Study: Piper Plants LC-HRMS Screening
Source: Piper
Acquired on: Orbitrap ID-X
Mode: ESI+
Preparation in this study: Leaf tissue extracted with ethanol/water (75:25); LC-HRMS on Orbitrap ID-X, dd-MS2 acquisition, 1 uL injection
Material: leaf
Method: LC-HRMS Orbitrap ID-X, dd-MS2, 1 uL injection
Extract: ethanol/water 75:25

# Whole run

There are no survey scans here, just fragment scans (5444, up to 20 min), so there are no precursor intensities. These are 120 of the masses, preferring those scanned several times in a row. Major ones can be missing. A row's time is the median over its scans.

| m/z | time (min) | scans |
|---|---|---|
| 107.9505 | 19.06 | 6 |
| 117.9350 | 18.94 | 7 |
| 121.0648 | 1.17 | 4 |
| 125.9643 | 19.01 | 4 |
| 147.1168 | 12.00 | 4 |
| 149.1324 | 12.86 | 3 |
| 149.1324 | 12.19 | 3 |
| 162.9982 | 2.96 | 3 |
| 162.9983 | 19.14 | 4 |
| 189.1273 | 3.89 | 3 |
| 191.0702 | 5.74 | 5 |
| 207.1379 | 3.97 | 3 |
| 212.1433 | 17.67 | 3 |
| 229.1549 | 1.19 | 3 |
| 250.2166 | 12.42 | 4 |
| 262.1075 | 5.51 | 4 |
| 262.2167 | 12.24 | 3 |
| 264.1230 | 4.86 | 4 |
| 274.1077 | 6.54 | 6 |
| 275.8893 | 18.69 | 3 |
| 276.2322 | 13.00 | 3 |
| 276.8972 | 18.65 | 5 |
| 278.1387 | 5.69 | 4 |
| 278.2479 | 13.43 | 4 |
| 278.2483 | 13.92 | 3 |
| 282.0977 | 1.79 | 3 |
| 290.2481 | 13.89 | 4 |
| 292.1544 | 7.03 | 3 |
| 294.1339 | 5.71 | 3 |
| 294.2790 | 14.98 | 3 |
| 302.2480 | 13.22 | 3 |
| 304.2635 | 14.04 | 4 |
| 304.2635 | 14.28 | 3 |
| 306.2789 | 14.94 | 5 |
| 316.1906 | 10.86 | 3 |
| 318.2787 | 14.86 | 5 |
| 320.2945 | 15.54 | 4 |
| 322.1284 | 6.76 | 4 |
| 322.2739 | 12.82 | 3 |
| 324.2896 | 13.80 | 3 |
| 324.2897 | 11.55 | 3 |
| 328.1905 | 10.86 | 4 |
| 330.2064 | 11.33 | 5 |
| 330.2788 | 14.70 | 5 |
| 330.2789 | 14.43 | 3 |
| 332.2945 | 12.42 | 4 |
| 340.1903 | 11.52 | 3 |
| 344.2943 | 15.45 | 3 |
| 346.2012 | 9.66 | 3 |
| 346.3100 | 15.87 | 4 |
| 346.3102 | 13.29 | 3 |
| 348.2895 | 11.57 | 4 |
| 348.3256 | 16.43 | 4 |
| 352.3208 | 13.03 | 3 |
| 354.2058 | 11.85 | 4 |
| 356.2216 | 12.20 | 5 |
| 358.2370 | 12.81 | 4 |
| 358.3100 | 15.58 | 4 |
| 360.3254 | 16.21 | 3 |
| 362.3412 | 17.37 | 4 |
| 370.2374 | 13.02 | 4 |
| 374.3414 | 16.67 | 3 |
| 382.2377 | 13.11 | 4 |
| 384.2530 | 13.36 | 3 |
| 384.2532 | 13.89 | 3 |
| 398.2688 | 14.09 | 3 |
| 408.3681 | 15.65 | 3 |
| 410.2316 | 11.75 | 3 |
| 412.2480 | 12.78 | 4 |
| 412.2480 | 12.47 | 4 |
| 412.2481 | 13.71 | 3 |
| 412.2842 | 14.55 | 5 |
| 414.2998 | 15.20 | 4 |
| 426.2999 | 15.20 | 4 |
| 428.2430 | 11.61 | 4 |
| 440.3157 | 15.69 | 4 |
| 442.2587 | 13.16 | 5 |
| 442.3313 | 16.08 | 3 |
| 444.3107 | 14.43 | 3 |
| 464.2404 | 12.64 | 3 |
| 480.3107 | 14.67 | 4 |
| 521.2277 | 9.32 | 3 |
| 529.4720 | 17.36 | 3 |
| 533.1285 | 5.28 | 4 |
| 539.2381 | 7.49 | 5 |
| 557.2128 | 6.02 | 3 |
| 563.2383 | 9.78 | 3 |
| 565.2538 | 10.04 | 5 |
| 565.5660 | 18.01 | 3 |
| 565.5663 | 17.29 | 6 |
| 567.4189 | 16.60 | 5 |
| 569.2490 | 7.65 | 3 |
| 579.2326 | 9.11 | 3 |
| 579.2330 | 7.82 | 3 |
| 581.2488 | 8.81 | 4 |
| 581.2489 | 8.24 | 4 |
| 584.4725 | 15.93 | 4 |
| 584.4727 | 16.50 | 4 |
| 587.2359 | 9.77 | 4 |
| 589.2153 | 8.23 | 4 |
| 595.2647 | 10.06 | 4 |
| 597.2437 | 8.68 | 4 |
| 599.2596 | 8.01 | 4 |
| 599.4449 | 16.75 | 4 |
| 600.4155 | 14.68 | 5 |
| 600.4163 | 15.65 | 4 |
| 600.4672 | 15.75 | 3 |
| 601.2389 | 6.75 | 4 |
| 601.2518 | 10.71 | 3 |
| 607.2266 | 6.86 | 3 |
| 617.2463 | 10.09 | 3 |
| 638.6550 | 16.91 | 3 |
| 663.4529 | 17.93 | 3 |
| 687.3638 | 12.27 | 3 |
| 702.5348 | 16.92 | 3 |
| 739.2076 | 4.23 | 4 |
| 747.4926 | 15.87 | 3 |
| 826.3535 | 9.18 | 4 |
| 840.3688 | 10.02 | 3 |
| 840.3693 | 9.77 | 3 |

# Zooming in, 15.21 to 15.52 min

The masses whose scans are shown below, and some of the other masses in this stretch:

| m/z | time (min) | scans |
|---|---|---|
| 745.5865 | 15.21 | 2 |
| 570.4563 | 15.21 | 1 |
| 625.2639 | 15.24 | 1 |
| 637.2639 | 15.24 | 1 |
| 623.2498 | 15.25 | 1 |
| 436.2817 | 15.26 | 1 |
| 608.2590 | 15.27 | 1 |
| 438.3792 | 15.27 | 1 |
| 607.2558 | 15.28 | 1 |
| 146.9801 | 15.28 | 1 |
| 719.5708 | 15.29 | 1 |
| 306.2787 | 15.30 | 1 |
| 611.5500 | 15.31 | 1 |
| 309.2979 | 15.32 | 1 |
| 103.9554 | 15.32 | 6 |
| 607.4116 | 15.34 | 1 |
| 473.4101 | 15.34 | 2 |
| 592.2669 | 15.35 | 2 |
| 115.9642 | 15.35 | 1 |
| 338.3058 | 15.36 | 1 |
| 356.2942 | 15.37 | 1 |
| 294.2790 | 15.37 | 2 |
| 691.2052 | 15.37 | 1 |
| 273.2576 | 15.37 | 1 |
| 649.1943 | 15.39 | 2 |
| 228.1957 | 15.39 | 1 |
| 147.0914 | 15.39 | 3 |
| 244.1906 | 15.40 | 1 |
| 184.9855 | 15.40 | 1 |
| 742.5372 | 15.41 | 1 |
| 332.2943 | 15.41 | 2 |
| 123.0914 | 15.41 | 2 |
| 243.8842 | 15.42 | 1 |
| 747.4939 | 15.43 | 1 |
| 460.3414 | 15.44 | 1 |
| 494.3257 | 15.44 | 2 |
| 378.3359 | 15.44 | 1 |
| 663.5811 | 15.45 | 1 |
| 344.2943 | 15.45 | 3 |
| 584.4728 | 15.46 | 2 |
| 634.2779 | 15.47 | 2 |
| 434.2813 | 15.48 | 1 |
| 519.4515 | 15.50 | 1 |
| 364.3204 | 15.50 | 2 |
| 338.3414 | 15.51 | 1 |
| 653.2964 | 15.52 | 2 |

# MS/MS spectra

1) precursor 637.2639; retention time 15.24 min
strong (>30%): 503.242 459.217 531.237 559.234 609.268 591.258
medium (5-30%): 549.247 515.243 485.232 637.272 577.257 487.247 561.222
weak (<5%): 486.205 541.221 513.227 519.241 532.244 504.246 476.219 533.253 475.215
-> Neutral losses: CO to 609.268, CH2O2 to 591.258. No confident formula. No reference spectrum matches.

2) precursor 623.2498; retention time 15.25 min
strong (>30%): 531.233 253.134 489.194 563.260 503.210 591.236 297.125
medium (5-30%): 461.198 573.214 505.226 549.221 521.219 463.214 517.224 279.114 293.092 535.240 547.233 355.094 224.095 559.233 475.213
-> Tentative composition C35H35N4O7+.
Fragment ions: 253.134: C16H17N2O+ | 293.092: C17H13N2O3+ | 297.125: C20H15N3+• | 355.094: C21H13N3O3+• | 463.214: C31H29NO3+• | 475.213: C30H27N4O2+ | 489.194: C32H27NO4+• | 547.233: C33H31N4O4+ | 559.233: C34H31N4O4+

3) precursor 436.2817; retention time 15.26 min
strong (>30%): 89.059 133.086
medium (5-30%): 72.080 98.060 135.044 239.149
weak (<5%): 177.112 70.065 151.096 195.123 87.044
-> Tentatively O=C(CCCCCCCCCCCCC=Cc1ccc2c(c1)OCO2)N1CCCC1 or a related isomer (C26H39NO3, [M+Na]+). This ion alone may not settle the call.
Fragment ions: 70.065: C4H8N+ | 72.080: C4H10N+ | 98.060: C5H8NO+ | 135.044: C8H7O2+

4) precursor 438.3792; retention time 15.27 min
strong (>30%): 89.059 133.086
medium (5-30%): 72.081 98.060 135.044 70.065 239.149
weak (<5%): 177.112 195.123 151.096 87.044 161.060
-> Composition C23H52NO6+; not identified further. A better scan would help confirm this.
Fragment ions: 239.149: C10H23O6+

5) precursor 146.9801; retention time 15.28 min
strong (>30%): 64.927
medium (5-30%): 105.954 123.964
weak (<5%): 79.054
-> Likely inorganic or metal-containing ion. A better scan would help confirm this.

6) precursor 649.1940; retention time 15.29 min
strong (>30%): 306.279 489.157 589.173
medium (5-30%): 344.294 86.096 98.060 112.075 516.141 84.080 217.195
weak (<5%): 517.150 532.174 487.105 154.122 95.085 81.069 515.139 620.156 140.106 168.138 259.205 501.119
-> Neutral losses: C2H4O2 to 589.173. By mass alone: 112.075 C6H10NO+, 98.060 C5H8NO+, 86.096 C5H12N+, 84.080 C5H10N+. Possible markers: 86.096 (leucine or isoleucine immonium). No confident formula. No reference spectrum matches.

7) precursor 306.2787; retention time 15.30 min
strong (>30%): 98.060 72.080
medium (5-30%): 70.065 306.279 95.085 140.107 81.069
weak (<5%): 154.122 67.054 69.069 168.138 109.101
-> Composition C20H36NO+; not identified further. Likely class: Pyrrolidines.
Fragment ions: 67.054: C5H7+ | 70.065: C4H8N+ | 72.080: C4H10N+ | 81.069: C6H9+ | 95.085: C7H11+ | 98.060: C5H8NO+ | 140.107: C8H14NO+ | 154.122: C9H16NO+ | 306.279: C20H36NO+ precursor

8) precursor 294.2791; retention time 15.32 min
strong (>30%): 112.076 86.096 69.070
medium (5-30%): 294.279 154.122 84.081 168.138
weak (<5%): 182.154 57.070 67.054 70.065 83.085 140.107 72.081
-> Tentatively the lipid FA 14:1 amide of piperidine (C19H35NO, [M+H]+).
Fragment ions: 69.070: C5H9+ | 84.081: C5H10N+ | 86.096: C5H12N+ | 112.076: C6H10NO+ | 154.122: C9H16NO+ | 168.138: C10H18NO+ | 294.279: C19H36NO+ precursor

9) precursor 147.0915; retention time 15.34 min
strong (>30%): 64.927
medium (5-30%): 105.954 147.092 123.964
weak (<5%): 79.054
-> Tentative composition C9H11N2+. The call may need more than this one scan. Much of the strong signal is not assigned to this ion.

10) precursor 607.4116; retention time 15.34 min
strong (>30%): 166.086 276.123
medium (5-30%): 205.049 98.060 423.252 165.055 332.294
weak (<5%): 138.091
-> By mass alone: 166.086 C9H12NO2+, 98.060 C5H8NO+. Formula candidates: C37H55N2O5+ 0.25. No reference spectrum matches.

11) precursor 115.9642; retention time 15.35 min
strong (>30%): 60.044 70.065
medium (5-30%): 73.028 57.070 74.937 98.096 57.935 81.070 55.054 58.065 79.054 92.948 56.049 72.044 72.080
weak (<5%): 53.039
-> No confident formula. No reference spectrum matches.

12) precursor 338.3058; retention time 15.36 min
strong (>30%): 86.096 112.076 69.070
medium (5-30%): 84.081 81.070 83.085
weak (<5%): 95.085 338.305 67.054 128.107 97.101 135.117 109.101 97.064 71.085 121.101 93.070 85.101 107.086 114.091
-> Tentatively the lipid FA 16:1;O amide of piperidine (C21H39NO2, [M+H]+).
Fragment ions: 69.070: C5H9+ | 81.070: C6H9+ | 83.085: C6H11+ | 84.081: C5H10N+ | 86.096: C5H12N+ | 95.085: C7H11+ | 112.076: C6H10NO+ | 338.305: C21H40NO2+ precursor

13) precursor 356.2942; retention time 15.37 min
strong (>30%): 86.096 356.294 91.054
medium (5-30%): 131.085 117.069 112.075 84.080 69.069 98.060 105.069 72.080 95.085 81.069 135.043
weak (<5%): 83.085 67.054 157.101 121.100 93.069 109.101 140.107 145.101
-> Likely formula C24H37NO ([M+H]+, ion C24H38NO+).
Ranked candidates for C24H37NO [M+H]+: 0.18 O=C(C=CCCCCCCCCCCc1ccccc1)N1CCCCC1 (in silico) | 0.82 not listed
Fragment ions: 67.054: C5H7+ | 69.069: C5H9+ | 72.080: C4H10N+ | 81.069: C6H9+ | 83.085: C6H11+ | 84.080: C5H10N+ | 86.096: C5H12N+ | 91.054: C7H7+ | 95.085: C7H11+ | 98.060: C5H8NO+ | 105.069: C8H9+ | 112.075: C6H10NO+ | 117.069: C9H9+ | 131.085: C10H11+ | 356.294: C24H38NO+ precursor

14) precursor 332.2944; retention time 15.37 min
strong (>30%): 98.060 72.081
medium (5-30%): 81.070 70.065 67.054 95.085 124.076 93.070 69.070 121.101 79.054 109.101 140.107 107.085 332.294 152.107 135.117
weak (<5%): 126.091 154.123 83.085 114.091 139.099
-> Likely formula C22H37NO ([M+H]+, ion C22H38NO+).
Fragment ions: 67.054: C5H7+ | 69.070: C5H9+ | 70.065: C4H8N+ | 72.081: C4H10N+ | 79.054: C6H7+ | 81.070: C6H9+ | 93.070: C7H9+ | 95.085: C7H11+ | 98.060: C5H8NO+ | 107.085: C8H11+ | 109.101: C8H13+ | 121.101: C9H13+ | 124.076: C7H10NO+ | 126.091: C7H12NO+ | 135.117: C10H15+ | 140.107: C8H14NO+ | 152.107: C9H14NO+ | 154.123: C9H16NO+ | 332.294: C22H38NO+ precursor

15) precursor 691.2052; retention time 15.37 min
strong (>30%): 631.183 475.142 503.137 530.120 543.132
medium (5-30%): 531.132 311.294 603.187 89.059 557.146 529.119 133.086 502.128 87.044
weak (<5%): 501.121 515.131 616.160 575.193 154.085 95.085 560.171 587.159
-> Neutral losses: C2H4O2 to 631.183. By mass alone: 133.086 C6H13O3+, 89.059 C4H9O2+, 87.044 C4H7O2+. Possible markers: 89.059 (polyethylene glycol unit). No confident formula. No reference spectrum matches.

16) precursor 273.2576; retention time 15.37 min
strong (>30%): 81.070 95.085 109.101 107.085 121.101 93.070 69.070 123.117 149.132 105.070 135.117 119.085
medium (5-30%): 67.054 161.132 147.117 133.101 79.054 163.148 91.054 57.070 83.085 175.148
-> Composition C20H33+; not identified further.
Fragment ions: 57.070: C4H9+ | 67.054: C5H7+ | 69.070: C5H9+ | 79.054: C6H7+ | 81.070: C6H9+ | 83.085: C6H11+ | 91.054: C7H7+ | 93.070: C7H9+ | 95.085: C7H11+ | 105.070: C8H9+ | 107.085: C8H11+ | 109.101: C8H13+ | 119.085: C9H11+ | 121.101: C9H13+ | 123.117: C9H15+ | 133.101: C10H13+ | 135.117: C10H15+ | 147.117: C11H15+ | 149.132: C11H17+ | 161.132: C12H17+ | 163.148: C12H19+ | 175.148: C13H19+

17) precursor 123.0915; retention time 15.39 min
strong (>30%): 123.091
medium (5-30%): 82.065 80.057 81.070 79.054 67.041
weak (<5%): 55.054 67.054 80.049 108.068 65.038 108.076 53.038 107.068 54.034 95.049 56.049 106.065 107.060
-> Formula candidates: C7H11N2+ 0.89. If right, neutral C7H10N2, [M+H]+. If C7H11N2+: fragment formulas: 82.065 C5H8N+, 81.070 C6H9+, 80.049 C5H6N+, 79.054 C6H7+, 67.054 C5H7+, 65.038 C5H5+, 55.054 C4H7+, 53.038 C4H5+. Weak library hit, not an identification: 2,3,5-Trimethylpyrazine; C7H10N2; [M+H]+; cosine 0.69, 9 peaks.

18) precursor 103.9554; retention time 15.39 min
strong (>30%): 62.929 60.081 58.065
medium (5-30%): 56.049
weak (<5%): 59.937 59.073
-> No confident formula. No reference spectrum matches.

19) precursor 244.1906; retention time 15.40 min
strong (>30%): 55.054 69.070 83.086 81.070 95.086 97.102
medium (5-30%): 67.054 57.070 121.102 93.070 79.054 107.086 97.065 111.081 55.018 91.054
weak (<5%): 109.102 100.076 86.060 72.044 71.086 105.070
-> Composition C13H26NO3+; not identified further.
Fragment ions: 55.018: C3H3O+ | 55.054: C4H7+ | 57.070: C4H9+ | 67.054: C5H7+ | 69.070: C5H9+ | 79.054: C6H7+ | 81.070: C6H9+ | 83.086: C6H11+ | 91.054: C7H7+ | 93.070: C7H9+ | 95.086: C7H11+ | 97.065: C6H9O+ | 97.102: C7H13+ | 100.076: C5H10NO+ | 107.086: C8H11+ | 109.102: C8H13+ | 111.081: C7H11O+ | 121.102: C9H13+

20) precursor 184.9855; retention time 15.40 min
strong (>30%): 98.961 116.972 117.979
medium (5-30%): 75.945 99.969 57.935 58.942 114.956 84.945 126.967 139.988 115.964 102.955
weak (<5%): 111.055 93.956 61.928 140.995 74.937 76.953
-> Likely inorganic or metal-containing ion.

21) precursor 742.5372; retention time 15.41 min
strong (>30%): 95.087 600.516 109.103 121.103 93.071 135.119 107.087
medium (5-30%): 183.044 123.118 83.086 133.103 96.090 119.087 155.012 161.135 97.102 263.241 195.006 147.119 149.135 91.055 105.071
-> Tentative composition C41H77NO8P+.

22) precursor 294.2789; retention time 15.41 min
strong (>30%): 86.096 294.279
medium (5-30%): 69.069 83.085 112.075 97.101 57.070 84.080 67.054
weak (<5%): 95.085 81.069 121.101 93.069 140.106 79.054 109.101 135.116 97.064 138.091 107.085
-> Tentatively the lipid FA 14:1 amide of piperidine (C19H35NO, [M+H]+).
Fragment ions: 57.070: C4H9+ | 67.054: C5H7+ | 69.069: C5H9+ | 81.069: C6H9+ | 83.085: C6H11+ | 84.080: C5H10N+ | 86.096: C5H12N+ | 95.085: C7H11+ | 97.101: C7H13+ | 112.075: C6H10NO+ | 294.279: C19H36NO+ precursor

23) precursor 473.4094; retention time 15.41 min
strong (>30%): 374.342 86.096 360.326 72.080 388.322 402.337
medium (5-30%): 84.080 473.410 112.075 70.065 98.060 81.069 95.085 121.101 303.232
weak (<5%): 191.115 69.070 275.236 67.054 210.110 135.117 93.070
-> Tentative composition C30H53N2O2+.
Fragment ions: 67.054: C5H7+ | 69.070: C5H9+ | 70.065: C4H8N+ | 72.080: C4H10N+ | 81.069: C6H9+ | 84.080: C5H10N+ | 86.096: C5H12N+ | 95.085: C7H11+ | 98.060: C5H8NO+ | 112.075: C6H10NO+ | 121.101: C9H13+ | 275.236: C19H31O+ | 303.232: C20H31O2+ | 360.326: C24H42NO+ | 374.342: C25H44NO+ | 388.322: C25H42NO2+ | 402.337: C26H44NO2+ | 473.410: C30H53N2O2+ precursor

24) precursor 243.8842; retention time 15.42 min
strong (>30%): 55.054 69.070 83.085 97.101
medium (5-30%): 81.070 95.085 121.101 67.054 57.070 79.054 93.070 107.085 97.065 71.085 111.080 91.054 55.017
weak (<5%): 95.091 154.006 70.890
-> No confident formula. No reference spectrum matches.

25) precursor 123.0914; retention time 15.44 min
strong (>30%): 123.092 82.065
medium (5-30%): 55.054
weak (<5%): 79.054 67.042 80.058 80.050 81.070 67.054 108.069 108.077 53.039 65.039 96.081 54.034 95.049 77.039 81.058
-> [M+H]+ of C7H10N2. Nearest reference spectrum 2,3,5-Trimethylpyrazine, Cc1cnc(C)c(C)n1; the fit is partial, so an isomer is as likely.
Fragment ions: 53.039: C4H5+ | 54.034: C3H4N+ | 55.054: C4H7+ | 80.050: C5H6N+ | 82.065: C5H8N+ | 96.081: C6H10N+ | 123.092: C7H11N2+ precursor

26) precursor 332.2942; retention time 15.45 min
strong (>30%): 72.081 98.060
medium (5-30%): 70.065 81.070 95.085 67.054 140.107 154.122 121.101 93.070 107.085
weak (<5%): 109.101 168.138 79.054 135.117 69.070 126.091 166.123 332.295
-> Composition C22H38NO+; not identified further.
Fragment ions: 67.054: C5H7+ | 70.065: C4H8N+ | 72.081: C4H10N+ | 79.054: C6H7+ | 81.070: C6H9+ | 93.070: C7H9+ | 95.085: C7H11+ | 98.060: C5H8NO+ | 107.085: C8H11+ | 109.101: C8H13+ | 121.101: C9H13+ | 135.117: C10H15+ | 140.107: C8H14NO+ | 154.122: C9H16NO+ | 168.138: C10H18NO+ | 332.295: C22H38NO+ precursor

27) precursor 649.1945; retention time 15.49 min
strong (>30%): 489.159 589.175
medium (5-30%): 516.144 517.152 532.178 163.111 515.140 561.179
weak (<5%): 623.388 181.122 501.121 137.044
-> Neutral losses: C5H8O4 to 517.152. Formula candidates: C25H38NaO18+ 0.78. If right, neutral C25H38O18, [M+Na]+. If C25H38NaO18+: fragment formulas: 589.175 C25H33O16+, 517.152 C20H30NaO14+, 515.140 C22H27O14+, 489.159 C21H29O13+, 163.111 C11H15O+. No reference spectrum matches.

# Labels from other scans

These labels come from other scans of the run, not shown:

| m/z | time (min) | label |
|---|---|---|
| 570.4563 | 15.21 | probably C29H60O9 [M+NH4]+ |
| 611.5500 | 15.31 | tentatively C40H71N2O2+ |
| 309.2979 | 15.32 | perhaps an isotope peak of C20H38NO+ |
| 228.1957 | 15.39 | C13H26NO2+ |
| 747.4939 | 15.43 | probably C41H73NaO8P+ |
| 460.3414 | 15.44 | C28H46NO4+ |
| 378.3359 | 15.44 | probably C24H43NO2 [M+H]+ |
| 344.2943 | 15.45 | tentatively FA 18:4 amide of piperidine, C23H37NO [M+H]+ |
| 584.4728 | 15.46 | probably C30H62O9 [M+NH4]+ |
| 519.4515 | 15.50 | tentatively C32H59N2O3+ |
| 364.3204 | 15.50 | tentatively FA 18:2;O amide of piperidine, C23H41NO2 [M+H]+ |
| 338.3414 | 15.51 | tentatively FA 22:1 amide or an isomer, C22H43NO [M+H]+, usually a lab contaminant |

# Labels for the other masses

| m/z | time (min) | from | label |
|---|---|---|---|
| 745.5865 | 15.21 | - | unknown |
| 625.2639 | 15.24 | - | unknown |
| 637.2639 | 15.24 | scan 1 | unknown |
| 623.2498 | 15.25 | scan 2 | tentatively C35H35N4O7+ |
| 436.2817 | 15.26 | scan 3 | tentatively O=C(CCCCCCCCCCCCC=Cc1ccc2c(c1)OCO2)N1CCCC1 or an isomer, C26H39NO3 [M+Na]+ |
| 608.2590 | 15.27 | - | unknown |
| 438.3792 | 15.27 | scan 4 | probably C23H52NO6+ |
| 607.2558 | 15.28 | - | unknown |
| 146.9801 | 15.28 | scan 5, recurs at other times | probably an inorganic or metal-containing ion (perhaps background, or a peak's tail) |
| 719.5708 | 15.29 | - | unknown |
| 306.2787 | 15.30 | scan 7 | C20H36NO+ |
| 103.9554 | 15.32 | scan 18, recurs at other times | unknown (perhaps background, or a peak's tail) |
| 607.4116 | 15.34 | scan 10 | unknown |
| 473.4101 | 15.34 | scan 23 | tentatively C30H53N2O2+ |
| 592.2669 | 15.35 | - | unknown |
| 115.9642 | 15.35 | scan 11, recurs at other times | unknown (perhaps background, or a peak's tail) |
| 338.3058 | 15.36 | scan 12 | tentatively FA 16:1;O amide of piperidine, C21H39NO2 [M+H]+ |
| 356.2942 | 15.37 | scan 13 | probably C24H37NO [M+H]+ |
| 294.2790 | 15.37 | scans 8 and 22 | tentatively FA 14:1 amide of piperidine, C19H35NO [M+H]+ |
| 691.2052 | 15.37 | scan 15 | unknown |
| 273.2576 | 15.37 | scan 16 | C20H33+ |
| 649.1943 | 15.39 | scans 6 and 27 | unknown |
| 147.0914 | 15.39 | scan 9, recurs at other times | tentatively C9H11N2+ (the spectrum may be mixed) (perhaps background, or a peak's tail) |
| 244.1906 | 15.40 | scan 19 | C13H26NO3+ |
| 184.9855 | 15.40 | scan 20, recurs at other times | probably an inorganic or metal-containing ion (perhaps background, or a peak's tail) |
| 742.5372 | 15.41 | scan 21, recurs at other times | tentatively C41H77NO8P+ (perhaps background, or a peak's tail) |
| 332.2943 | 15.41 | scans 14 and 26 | probably C22H37NO [M+H]+ |
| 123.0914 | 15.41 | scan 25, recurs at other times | tentatively 2,3,5-Trimethylpyrazine or an isomer, C7H10N2 [M+H]+ (perhaps background, or a peak's tail) |
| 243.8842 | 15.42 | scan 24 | unknown |
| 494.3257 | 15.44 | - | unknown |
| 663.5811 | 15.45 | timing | probably [2M+H]+ of the molecule that gives 332.2943 (C22H37NO) |
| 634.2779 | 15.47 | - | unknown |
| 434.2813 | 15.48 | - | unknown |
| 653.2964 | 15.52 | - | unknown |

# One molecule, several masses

- At 15.41 min, 2 masses probably come from one molecule, C22H37NO: 332.2943 [M+H]+ and 663.5811 [2M+H]+.